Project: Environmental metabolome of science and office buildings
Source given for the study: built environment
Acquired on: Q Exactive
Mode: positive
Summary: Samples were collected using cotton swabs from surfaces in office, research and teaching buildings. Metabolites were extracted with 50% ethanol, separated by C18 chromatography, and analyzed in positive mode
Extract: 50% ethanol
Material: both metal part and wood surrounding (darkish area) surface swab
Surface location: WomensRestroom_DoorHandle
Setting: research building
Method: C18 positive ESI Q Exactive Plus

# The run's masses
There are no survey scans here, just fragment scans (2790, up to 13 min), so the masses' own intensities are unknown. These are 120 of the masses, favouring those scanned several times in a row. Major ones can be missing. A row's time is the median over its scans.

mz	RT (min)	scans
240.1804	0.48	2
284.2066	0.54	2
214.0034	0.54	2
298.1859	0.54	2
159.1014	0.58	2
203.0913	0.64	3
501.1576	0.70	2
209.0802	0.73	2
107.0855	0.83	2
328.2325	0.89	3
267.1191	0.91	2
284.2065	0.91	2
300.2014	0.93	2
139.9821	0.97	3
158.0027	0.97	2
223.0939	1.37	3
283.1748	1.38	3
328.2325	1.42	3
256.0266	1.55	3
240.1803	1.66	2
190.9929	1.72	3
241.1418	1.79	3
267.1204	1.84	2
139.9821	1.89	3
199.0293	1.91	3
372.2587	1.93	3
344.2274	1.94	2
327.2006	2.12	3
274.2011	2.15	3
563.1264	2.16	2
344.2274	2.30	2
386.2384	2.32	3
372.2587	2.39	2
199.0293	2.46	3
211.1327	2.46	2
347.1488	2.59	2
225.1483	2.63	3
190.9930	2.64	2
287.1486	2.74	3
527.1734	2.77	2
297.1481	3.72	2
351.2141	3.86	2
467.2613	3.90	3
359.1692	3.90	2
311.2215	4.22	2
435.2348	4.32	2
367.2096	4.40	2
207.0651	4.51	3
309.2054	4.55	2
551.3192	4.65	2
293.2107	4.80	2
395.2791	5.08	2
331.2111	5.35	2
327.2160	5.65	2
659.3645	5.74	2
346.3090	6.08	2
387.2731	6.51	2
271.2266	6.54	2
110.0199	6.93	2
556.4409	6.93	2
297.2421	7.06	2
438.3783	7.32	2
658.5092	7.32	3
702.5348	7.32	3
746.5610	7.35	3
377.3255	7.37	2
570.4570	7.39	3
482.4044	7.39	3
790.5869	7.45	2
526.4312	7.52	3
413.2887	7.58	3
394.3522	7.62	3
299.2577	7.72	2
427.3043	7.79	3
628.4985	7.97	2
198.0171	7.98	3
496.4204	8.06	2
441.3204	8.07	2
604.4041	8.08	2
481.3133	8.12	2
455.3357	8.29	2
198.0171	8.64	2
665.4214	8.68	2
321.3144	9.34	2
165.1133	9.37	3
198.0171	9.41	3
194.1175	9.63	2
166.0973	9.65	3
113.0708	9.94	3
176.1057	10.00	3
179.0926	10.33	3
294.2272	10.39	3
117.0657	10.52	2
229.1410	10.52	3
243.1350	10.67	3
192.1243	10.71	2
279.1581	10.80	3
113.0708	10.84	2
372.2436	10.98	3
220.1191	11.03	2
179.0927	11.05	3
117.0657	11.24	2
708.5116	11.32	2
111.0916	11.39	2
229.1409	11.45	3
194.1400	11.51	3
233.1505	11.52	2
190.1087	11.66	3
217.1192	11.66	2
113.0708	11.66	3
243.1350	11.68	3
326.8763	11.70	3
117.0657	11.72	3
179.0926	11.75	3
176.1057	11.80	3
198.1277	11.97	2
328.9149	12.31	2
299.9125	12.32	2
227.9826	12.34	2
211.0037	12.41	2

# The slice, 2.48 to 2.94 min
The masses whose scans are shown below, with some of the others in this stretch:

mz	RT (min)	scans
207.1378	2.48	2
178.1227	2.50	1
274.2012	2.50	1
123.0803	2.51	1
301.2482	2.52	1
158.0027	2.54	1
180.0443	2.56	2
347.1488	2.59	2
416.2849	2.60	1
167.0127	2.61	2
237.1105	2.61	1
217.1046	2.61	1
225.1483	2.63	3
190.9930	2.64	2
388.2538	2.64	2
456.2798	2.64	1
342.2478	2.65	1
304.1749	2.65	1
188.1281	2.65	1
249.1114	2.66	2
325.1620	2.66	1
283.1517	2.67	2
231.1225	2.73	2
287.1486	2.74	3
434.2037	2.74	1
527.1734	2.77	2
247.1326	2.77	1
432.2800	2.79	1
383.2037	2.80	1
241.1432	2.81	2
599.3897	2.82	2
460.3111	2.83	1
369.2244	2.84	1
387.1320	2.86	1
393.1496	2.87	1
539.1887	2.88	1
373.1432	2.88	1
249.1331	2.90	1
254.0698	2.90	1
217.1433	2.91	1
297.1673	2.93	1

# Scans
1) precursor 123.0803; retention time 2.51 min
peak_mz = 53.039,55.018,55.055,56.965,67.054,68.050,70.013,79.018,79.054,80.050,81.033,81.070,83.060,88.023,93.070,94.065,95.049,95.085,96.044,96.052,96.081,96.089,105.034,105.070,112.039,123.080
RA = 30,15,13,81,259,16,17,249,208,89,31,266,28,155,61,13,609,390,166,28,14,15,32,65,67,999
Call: Likely formula C8H10O ([M+H]+, ion C8H11O+).
Peaks:
- 53.039 C4H5+ loss of C4H6O
- 67.054 C5H7+ loss of C3H4O
- 79.018 C5H3O+ loss of C3H8
- 79.054 C6H7+ loss of C2H4O
- 81.033 C5H5O+ loss of C3H6
- 81.070 C6H9+ loss of C2H2O
- 93.070 C7H9+ loss of CH2O
- 95.049 C6H7O+ loss of C2H4
- 95.085 C7H11+ loss of CO
- 105.070 C8H9+ loss of H2O
- 123.080 C8H11O+ precursor

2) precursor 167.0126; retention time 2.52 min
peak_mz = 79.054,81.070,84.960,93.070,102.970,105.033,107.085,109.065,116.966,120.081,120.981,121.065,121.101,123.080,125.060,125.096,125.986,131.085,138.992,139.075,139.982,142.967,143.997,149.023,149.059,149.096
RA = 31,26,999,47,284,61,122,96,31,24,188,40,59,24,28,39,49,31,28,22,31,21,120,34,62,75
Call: Reads as inorganic or metal-containing ion.

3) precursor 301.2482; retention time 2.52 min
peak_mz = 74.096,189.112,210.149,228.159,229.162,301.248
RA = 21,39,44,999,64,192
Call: Candidate ion formulas, none certain: C16H33N2O3+ 0.52. If right, neutral C16H32N2O3, [M+H]+.

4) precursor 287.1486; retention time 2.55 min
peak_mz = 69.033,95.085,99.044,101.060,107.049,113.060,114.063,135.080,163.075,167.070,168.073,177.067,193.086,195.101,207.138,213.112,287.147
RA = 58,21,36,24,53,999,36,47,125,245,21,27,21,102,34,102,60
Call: Tentatively C=C(C)C(=O)OCCOCCOCCOC(=O)C(=C)C (C14H22O6, [M+H]+).
Peaks:
- 69.033 C4H5O+
- 107.049 C7H7O+ loss of C7H16O5
- 113.060 C6H9O2+ loss of C8H14O4
- 135.080 C9H11O+ loss of C5H12O5
- 167.070 C9H11O3+ loss of C5H12O3
- 195.101 C11H15O3+ loss of C3H8O3
- 213.112 C11H17O4+ loss of C3H6O2
- 287.147 C14H23O6+ precursor
Candidates for C14H22O6 [M+H]+, with the chance of each:
- C=C(C)C(=O)OCCOCCOCCOC(=O)C(=C)C 53%
- 8-[2-(2-methylprop-2-enoyloxy)ethoxy]-8-oxooctanoic acid, C=C(C)C(=O)OCCOC(=O)CCCCCCC(=O)O 3%
- none of these 44%

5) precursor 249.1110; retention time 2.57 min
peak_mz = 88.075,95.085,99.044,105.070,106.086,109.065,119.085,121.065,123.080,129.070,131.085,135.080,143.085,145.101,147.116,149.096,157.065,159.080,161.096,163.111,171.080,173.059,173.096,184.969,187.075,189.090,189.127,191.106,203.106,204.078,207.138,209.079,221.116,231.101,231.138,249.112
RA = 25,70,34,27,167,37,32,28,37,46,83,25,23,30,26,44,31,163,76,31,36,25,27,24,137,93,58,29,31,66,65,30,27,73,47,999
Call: The ion is C14H17O4+.
Peaks:
- 95.085 C7H11+ loss of C7H6O4
- 99.044 C5H7O2+ loss of C9H10O2
- 105.070 C8H9+ loss of C6H8O4
- 109.065 C7H9O+ loss of C7H8O3
- 119.085 C9H11+ loss of C5H6O4
- 121.065 C8H9O+ loss of C6H8O3
- 123.080 C8H11O+ loss of C6H6O3
- 129.070 C10H9+ loss of C4H8O4
- 131.085 C10H11+ loss of C4H6O4
- 135.080 C9H11O+ loss of C5H6O3
- 143.085 C11H11+ loss of C3H6O4
- 145.101 C11H13+ loss of C3H4O4
- 147.116 C11H15+ loss of C3H2O4
- 149.096 C10H13O+ loss of C4H4O3
- 157.065 C11H9O+ loss of C3H8O3
- 159.080 C11H11O+ loss of C3H6O3
- 161.096 C11H13O+ loss of C3H4O3
- 163.111 C11H15O+ loss of C3H2O3
- 171.080 C12H11O+ loss of C2H6O3
- 173.059 C11H9O2+ loss of C3H8O2
- 173.096 C12H13O+ loss of C2H4O3
- 187.075 C12H11O2+ loss of C2H6O2
- 189.090 C12H13O2+ loss of C2H4O2
- 191.106 C12H15O2+ loss of C2H2O2
- 203.106 C13H15O2+ loss of CH2O2
- 204.078 C12H12O3+•
- 221.116 C13H17O3+ loss of CO
- 231.101 C14H15O3+ loss of H2O
- 249.112 C14H17O4+ precursor

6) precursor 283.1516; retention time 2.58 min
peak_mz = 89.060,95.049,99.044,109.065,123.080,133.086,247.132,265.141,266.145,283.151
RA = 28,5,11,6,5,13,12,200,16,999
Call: Likely formula C13H24O5 ([M+Na]+, ion C13H24NaO5+).
Peaks:
- 89.060 C4H9O2+ loss of C9H15NaO3
- 99.044 C5H7O2+ loss of C8H17NaO3
- 133.086 C6H13O3+ loss of C7H11NaO2
- 265.141 C13H22NaO4+ loss of H2O
- 283.151 C13H24NaO5+ precursor

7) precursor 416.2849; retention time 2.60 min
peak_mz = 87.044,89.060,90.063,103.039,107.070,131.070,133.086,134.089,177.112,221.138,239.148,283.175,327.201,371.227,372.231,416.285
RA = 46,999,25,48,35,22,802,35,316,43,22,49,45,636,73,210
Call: Likely formula C18H38O9 ([M+NH4]+, ion C18H42NO9+).
Peaks:
- 87.044 C4H7O2+
- 89.060 C4H9O2+
- 103.039 C4H7O3+
- 133.086 C6H13O3+
- 177.112 C8H17O4+
- 221.138 C10H21O5+
- 283.175 C12H27O7+ loss of C6H15NO2
- 327.201 C14H31O8+ loss of C4H11NO
- 371.227 C16H35O9+ loss of C2H7N
- 416.285 C18H42NO9+ precursor
Candidates for C18H38O9 [M+NH4]+, with the chance of each:
- 3,6,9,12,15,18,21,24-octaoxahexacosan-1-ol, CCOCCOCCOCCOCCOCCOCCOCCOCCO 41%
- none of these 59%

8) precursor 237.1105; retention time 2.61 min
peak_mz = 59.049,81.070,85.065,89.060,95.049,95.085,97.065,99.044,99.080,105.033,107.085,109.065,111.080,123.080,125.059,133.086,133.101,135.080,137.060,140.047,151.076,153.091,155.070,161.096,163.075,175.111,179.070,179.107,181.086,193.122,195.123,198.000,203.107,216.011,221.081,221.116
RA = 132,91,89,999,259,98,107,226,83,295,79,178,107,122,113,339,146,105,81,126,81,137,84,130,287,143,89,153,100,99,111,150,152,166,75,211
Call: Best ion formula, uncertain: C13H17O4+.
Peaks:
- 59.049 C3H7O+ loss of C10H10O3
- 81.070 C6H9+ loss of C7H8O4
- 85.065 C5H9O+ loss of C8H8O3
- 89.060 C4H9O2+ loss of C9H8O2
- 95.049 C6H7O+ loss of C7H10O3
- 95.085 C7H11+ loss of C6H6O4
- 97.065 C6H9O+ loss of C7H8O3
- 99.044 C5H7O2+ loss of C8H10O2
- 99.080 C6H11O+ loss of C7H6O3
- 105.033 C7H5O+ loss of C6H12O3
- 107.085 C8H11+ loss of C5H6O4
- 109.065 C7H9O+ loss of C6H8O3
- 111.080 C7H11O+ loss of C6H6O3
- 123.080 C8H11O+ loss of C5H6O3
- 125.059 C7H9O2+ loss of C6H8O2
- 133.086 C6H13O3+ loss of C7H4O
- 133.101 C10H13+ loss of C3H4O4
- 135.080 C9H11O+ loss of C4H6O3
- 137.060 C8H9O2+ loss of C5H8O2
- 140.047 C7H8O3+•
- 151.076 C9H11O2+ loss of C4H6O2
- 153.091 C9H13O2+ loss of C4H4O2
- 155.070 C8H11O3+ loss of C5H6O
- 161.096 C11H13O+ loss of C2H4O3
- 163.075 C10H11O2+ loss of C3H6O2
- 175.111 C12H15O+ loss of CH2O3
- 179.070 C10H11O3+ loss of C3H6O
- 179.107 C11H15O2+ loss of C2H2O2
- 181.086 C10H13O3+ loss of C3H4O
- 193.122 C12H17O2+ loss of CO2
- 221.081 C12H13O4+ loss of CH4

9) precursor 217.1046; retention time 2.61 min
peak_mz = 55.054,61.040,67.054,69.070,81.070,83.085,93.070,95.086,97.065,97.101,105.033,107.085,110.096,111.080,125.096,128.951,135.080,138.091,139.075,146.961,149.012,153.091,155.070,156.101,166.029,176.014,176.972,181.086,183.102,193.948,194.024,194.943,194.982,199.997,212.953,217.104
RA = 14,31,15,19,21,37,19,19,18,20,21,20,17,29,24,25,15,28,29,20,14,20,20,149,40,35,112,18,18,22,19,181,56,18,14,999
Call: Best ion formula, uncertain: C8H18NaO5+. This scan alone may not settle the call.

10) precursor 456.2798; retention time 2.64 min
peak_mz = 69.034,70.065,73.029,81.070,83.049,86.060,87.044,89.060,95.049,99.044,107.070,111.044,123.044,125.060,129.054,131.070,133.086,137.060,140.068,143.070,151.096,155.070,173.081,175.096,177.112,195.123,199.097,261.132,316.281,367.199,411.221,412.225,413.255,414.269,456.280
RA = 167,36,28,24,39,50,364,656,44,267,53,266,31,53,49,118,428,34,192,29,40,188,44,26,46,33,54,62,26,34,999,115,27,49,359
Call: Best ion formula, uncertain: C20H42NO10+. This ion alone may not settle the call.
Peaks:
- 69.034 C4H5O+
- 86.060 C4H8NO+
- 87.044 C4H7O2+
- 89.060 C4H9O2+
- 95.049 C6H7O+
- 99.044 C5H7O2+
- 107.070 C4H11O3+
- 111.044 C6H7O2+
- 125.060 C7H9O2+
- 129.054 C6H9O3+
- 131.070 C6H11O3+
- 133.086 C6H13O3+
- 155.070 C8H11O3+
- 173.081 C8H13O4+
- 177.112 C8H17O4+
- 199.097 C10H15O4+
- 411.221 C18H35O10+ loss of C2H7N
- 414.269 C18H40NO9+ loss of C2H2O
- 456.280 C20H42NO10+ precursor

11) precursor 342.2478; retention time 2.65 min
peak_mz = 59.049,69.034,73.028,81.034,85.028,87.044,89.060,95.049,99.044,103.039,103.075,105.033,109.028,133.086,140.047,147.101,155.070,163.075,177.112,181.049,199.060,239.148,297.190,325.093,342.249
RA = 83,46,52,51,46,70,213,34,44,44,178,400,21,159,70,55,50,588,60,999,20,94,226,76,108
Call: Likely formula C15H32O7 ([M+NH4]+, ion C15H36NO7+).
Peaks:
- 59.049 C3H7O+
- 69.034 C4H5O+
- 73.028 C3H5O2+
- 81.034 C5H5O+
- 85.028 C4H5O2+
- 87.044 C4H7O2+
- 89.060 C4H9O2+
- 99.044 C5H7O2+
- 103.039 C4H7O3+
- 103.075 C5H11O2+
- 105.033 C7H5O+
- 133.086 C6H13O3+
- 147.101 C7H15O3+
- 155.070 C8H11O3+
- 163.075 C10H11O2+
- 177.112 C8H17O4+
- 239.148 C10H23O6+ loss of C5H13NO
- 297.190 C13H29O7+ loss of C2H7N
- 342.249 C15H36NO7+ precursor

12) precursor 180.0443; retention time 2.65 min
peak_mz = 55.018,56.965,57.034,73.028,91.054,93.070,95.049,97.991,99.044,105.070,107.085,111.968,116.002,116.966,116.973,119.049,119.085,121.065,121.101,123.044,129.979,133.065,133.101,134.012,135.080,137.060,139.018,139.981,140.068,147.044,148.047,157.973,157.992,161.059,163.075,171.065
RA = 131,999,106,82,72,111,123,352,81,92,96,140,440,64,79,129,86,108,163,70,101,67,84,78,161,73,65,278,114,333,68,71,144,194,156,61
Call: By mass alone: 105.070 C8H9+, 73.028 C3H5O2+, 57.034 C3H5O+, 55.018 C3H3O+.

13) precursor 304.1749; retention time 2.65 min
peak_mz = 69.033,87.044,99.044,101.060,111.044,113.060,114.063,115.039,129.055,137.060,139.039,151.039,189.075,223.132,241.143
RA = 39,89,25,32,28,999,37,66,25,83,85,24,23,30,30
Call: Tentatively C=C(C)C(=O)OCCOCCOCCOC(=O)C(=C)C (C14H22O6, [M+NH4]+).
Peaks:
- 87.044 C4H7O2+
- 113.060 C6H9O2+ loss of C8H17NO4
- 115.039 C5H7O3+ loss of C9H19NO3
- 137.060 C8H9O2+
- 139.039 C7H7O3+
Candidates for C14H22O6 [M+NH4]+, with the chance of each:
- C=C(C)C(=O)OCCOCCOCCOC(=O)C(=C)C 64%
- 9,10-dihydro-(6R,11R,12R,14R)-colletodiol, CC1CC(O)C(O)CCC(=O)OC(C)CC=CC(=O)O1 3%
- 8-[2-(2-methylprop-2-enoyloxy)ethoxy]-8-oxooctanoic acid, C=C(C)C(=O)OCCOC(=O)CCCCCCC(=O)O 3%
- none of these 30%

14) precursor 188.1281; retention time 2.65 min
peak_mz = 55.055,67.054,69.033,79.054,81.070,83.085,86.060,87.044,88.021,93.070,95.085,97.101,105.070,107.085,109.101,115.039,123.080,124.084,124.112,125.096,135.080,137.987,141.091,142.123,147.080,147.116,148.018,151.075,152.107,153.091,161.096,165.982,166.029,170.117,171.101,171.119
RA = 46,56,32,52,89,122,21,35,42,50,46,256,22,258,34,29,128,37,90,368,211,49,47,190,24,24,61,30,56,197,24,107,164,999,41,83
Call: Tentatively 9-amino-9-oxononanoic acid, NC(=O)CCCCCCCC(=O)O (C9H17NO3, [M+H]+). Likely class: Fatty Acyls.
Peaks:
- 55.055 C4H7+ loss of C5H11NO3
- 67.054 C5H7+ loss of C4H11NO3
- 79.054 C6H7+
- 81.070 C6H9+ loss of C3H9NO3
- 83.085 C6H11+ loss of C3H7NO3
- 93.070 C7H9+
- 95.085 C7H11+ loss of C2H7NO3
- 97.101 C7H13+ loss of C2H5NO3
- 107.085 C8H11+
- 123.080 C8H11O+
- 124.112 C8H14N+ loss of CH2O2 + H2O
- 125.096 C8H13O+ loss of CH5NO2
- 135.080 C9H11O+ loss of 2 H2O + NH3
- 141.091 C8H13O2+ loss of CH5NO
- 142.123 C8H16NO+ loss of CH2O2
- 152.107 C9H14NO+ loss of 2 H2O
- 153.091 C9H13O2+ loss of H2O + NH3
- 170.117 C9H16NO2+ loss of H2O
- 171.101 C9H15O3+ loss of NH3
Candidates for C9H17NO3 [M+H]+, with the chance of each:
- 9-amino-9-oxononanoic acid, NC(=O)CCCCCCCC(=O)O 50%
- 8-amino-7-oxononanoic acid, CC(N)C(=O)CCCCCC(=O)O 7%
- 8-amino-2-methyl-8-oxooctanoic acid, CC(CCCCCC(N)=O)C(=O)O 5%
- none of these 38%

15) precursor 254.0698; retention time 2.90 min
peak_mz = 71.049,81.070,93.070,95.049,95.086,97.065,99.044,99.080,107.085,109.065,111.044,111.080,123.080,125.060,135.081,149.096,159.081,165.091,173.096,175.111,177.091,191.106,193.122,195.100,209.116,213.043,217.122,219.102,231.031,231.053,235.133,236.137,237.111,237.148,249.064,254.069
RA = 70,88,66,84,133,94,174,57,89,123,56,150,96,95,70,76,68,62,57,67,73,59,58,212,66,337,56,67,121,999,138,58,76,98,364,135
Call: Likely calcium adduct ion: CaC10H16NO4+.

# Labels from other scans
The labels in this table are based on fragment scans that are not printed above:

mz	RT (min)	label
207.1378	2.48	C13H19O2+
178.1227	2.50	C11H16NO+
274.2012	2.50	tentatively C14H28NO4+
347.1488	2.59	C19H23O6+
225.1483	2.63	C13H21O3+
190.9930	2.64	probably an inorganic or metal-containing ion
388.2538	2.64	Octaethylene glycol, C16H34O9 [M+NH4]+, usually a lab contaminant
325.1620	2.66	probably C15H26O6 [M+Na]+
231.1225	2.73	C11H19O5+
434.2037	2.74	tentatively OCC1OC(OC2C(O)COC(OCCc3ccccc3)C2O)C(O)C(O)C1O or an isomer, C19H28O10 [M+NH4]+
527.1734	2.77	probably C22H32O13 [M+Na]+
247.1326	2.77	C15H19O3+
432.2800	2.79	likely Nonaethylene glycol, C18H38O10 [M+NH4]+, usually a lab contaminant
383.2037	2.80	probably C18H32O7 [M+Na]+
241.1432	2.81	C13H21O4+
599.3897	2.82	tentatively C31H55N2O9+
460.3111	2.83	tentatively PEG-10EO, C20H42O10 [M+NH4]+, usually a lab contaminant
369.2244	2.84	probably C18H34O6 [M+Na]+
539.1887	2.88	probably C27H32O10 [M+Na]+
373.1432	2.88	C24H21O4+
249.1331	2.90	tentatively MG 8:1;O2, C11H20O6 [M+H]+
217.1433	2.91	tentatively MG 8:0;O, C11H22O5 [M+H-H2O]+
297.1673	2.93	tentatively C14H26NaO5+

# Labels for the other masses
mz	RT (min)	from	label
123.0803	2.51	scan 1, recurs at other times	probably C8H10O [M+H]+ (perhaps background, or a peak's tail)
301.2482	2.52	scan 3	not assigned
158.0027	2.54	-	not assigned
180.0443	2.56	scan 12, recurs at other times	not assigned (perhaps background, or a peak's tail)
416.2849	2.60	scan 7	probably C18H38O9 [M+NH4]+, in a PEG-type series, so probably a contaminant
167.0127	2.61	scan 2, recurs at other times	probably an inorganic or metal-containing ion (perhaps background, or a peak's tail)
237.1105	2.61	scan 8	tentatively C13H17O4+
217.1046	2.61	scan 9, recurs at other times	tentatively C8H18NaO5+ (perhaps background, or a peak's tail)
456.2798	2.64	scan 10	tentatively C20H42NO10+
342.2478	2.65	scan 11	probably C15H32O7 [M+NH4]+
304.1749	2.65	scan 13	tentatively C=C(C)C(=O)OCCOCCOCCOC(=O)C(=C)C, C14H22O6 [M+NH4]+, usually a lab contaminant
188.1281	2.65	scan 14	tentatively 9-amino-9-oxononanoic acid, C9H17NO3 [M+H]+
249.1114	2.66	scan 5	C14H17O4+
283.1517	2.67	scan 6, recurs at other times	probably C13H24O5 [M+Na]+ (perhaps background, or a peak's tail)
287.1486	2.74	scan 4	tentatively C=C(C)C(=O)OCCOCCOCCOC(=O)C(=C)C, C14H22O6 [M+H]+, usually a lab contaminant
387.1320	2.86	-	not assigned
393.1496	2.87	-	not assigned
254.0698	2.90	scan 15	probably a calcium adduct ion